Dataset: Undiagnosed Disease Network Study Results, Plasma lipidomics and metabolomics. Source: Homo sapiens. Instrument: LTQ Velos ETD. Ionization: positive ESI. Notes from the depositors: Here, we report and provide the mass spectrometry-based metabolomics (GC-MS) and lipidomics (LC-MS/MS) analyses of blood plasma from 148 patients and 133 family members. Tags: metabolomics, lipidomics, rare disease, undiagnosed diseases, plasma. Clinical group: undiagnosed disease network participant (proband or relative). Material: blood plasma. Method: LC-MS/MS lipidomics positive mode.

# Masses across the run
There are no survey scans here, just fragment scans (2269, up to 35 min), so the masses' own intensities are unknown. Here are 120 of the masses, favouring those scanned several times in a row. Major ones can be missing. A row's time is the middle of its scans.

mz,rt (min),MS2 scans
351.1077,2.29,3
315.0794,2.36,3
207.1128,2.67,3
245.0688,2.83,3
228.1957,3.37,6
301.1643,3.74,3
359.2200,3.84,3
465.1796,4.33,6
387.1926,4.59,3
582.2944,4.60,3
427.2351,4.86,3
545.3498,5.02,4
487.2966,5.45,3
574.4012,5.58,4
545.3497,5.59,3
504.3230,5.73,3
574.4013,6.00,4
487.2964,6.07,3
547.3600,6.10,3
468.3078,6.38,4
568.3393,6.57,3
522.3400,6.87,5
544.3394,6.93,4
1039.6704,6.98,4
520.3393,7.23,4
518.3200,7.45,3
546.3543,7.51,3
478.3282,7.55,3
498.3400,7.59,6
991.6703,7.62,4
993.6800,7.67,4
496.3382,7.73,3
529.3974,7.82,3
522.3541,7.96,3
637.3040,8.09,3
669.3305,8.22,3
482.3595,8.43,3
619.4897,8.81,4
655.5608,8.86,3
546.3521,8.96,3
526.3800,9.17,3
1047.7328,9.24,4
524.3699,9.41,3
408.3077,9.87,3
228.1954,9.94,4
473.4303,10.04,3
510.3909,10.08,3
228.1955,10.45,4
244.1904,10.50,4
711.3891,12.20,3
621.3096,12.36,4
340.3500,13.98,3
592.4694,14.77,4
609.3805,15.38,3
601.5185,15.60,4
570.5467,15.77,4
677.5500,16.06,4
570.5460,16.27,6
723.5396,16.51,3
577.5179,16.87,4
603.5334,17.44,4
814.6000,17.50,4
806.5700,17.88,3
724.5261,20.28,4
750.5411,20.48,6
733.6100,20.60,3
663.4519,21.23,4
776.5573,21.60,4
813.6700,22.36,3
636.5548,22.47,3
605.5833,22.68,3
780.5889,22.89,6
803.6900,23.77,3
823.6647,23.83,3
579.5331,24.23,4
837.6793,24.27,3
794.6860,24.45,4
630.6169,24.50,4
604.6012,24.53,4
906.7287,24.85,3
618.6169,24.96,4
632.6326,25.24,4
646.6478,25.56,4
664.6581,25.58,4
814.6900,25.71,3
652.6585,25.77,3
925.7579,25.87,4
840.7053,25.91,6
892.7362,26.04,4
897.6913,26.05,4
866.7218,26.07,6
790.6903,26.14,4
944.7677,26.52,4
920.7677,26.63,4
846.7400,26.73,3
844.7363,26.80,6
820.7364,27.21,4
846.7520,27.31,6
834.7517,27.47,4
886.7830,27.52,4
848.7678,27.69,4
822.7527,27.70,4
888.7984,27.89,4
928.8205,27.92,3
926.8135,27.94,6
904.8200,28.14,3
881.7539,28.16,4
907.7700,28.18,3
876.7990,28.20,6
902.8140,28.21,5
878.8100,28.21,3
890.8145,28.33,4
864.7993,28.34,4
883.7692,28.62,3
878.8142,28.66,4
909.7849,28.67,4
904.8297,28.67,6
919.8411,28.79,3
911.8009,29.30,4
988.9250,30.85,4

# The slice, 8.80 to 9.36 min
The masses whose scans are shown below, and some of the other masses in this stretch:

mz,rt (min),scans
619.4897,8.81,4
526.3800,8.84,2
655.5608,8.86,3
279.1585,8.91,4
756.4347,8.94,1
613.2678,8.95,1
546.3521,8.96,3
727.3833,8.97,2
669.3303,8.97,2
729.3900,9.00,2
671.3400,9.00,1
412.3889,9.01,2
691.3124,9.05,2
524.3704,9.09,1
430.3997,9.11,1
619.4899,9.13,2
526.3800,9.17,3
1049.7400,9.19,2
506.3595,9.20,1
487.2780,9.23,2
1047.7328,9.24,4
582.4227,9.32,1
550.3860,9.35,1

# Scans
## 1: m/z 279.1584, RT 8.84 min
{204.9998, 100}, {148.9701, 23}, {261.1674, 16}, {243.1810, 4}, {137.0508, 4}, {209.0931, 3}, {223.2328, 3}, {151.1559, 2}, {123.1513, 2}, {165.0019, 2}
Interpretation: Ion formula C16H23O4+; adduct and structure open. This scan alone may not settle the call. Some main peaks are unassigned, so the spectrum may be mixed.

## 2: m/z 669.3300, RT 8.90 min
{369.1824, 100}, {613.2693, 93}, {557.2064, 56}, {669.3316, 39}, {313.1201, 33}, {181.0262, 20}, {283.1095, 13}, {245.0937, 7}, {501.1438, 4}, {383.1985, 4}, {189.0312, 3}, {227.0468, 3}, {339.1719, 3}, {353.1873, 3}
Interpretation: Neutral losses: C4H8 to 613.2693. Candidate ion formulas, none certain: C41H46N2NaO5+ 0.12.

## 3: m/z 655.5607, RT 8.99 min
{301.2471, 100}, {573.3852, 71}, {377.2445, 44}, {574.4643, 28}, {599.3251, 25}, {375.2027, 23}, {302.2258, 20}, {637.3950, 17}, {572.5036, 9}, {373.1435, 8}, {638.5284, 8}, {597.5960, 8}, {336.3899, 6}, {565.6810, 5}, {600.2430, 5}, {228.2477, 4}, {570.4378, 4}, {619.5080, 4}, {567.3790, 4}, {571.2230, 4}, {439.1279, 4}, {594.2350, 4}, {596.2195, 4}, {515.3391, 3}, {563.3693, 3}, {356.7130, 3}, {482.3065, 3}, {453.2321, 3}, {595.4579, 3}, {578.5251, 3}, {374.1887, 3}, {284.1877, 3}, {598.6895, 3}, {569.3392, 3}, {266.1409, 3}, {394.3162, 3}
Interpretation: Ion formula probably C38H75N2O6+.

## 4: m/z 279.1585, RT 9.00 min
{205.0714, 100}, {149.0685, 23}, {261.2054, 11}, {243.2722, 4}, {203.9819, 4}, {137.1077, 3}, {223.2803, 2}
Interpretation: Ion formula C16H23O4+; adduct and structure open. This scan alone may not settle the call. Some main peaks are unassigned, so the spectrum may be mixed.

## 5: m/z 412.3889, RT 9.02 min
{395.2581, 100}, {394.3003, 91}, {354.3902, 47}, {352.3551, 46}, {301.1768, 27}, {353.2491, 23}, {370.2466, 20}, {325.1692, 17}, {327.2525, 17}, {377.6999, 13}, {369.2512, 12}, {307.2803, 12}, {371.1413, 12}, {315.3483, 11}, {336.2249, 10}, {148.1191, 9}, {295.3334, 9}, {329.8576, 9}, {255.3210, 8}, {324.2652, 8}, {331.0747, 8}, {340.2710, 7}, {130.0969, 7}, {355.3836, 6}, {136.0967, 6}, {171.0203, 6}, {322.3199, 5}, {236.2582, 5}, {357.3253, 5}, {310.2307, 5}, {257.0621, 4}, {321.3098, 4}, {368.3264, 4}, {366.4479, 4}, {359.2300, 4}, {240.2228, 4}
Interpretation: Low-mass fragments fit 136.0967 C5H14NO3+, 130.0969 C5H12N3O+.

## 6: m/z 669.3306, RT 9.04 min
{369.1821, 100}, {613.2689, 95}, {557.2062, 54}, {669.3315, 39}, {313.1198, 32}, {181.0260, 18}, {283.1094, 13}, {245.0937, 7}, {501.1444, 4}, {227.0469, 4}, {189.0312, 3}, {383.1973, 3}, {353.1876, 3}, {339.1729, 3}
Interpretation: Neutral losses: C4H8 to 613.2689. Candidate ion formulas, none certain: C34H55O9P2+ 0.13.

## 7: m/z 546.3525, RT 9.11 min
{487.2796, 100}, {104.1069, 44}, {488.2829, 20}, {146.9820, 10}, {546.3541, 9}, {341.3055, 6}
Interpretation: C26H54NO7P, seen as [M+Na]+: LPC 18:0. The spectrum gives chain length, not branching or attachment site.
Fragment ions: 546.3541 C26H54NNaO7P+ precursor | 487.2796 C23H45NaO7P+ loss of C3H9N | 341.3055 C21H41O3+ | 146.9820 C2H5NaO4P+ | 104.1069 C5H14NO+

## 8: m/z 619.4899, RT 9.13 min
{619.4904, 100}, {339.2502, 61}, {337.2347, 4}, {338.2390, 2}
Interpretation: Ion formula probably C36H68NaO6+. This scan alone may not settle the call.
Fragment ions: 619.4904 C36H68NaO6+ precursor | 339.2502 C18H36NaO4+ | 337.2347 C18H34NaO4+

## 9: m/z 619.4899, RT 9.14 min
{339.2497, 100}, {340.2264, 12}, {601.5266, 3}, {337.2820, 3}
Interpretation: Ion formula probably C36H68NaO6+. This scan alone may not settle the call.
Fragment ions: 339.2497 C18H36NaO4+

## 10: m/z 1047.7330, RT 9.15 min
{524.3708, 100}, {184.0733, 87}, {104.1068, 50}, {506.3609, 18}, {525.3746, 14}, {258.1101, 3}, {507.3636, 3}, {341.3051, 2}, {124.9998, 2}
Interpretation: Ion formula C52H109N2O14P2+; adduct and structure open.
Fragment ions: 184.0733 C5H15NO4P+ | 104.1068 C5H14NO+

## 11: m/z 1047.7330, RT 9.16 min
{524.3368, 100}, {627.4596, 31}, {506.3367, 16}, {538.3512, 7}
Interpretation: Ion formula C52H109N2O14P2+; adduct and structure open. This scan alone may not settle the call. Some main peaks are unassigned, so the spectrum may be mixed.

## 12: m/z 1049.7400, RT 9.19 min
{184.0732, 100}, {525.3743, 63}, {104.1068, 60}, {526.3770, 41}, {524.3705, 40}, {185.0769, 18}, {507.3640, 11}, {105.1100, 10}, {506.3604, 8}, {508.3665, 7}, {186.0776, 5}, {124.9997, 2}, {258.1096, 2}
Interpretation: Ion formula C52H109N2O14P2+; adduct and structure open. What was isolated is the M+2 isotope of that ion.

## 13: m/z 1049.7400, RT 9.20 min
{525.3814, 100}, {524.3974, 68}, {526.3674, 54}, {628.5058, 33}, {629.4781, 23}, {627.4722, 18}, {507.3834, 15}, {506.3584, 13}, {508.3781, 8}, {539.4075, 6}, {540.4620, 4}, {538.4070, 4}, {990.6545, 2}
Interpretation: Ion formula C52H109N2O14P2+; adduct and structure open. What was isolated is the M+2 isotope of that ion.

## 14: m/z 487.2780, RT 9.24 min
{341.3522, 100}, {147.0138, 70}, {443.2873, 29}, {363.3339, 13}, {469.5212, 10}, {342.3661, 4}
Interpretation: Ion formula probably C23H45NaO7P+. This scan alone may not settle the call.

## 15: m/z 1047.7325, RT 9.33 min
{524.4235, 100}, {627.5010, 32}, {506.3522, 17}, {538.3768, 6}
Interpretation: Ion formula C52H109N2O14P2+; adduct and structure open. This scan alone may not settle the call. Some main peaks are unassigned, so the spectrum may be mixed.

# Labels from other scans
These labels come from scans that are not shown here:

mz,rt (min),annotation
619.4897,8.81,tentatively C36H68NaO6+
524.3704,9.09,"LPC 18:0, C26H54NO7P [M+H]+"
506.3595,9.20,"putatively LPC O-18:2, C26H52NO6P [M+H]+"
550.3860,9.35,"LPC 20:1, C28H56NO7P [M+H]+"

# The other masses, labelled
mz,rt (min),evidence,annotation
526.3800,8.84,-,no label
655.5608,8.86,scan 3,tentatively C38H75N2O6+
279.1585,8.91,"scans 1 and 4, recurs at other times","probably C16H23O4+ (the spectrum may be mixed) (perhaps background, or a peak's tail)"
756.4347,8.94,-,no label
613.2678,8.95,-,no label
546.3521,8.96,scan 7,"putatively LPC 18:0, C26H54NO7P [M+Na]+"
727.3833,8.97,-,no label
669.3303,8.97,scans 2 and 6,no label
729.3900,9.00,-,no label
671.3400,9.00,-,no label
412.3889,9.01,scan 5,no label
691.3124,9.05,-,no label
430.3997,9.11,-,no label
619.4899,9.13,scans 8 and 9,tentatively C36H68NaO6+
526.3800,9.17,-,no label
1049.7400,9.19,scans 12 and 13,perhaps an isotope peak of C52H109N2O14P2+
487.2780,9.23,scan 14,tentatively C23H45NaO7P+
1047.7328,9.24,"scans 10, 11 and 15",C52H109N2O14P2+
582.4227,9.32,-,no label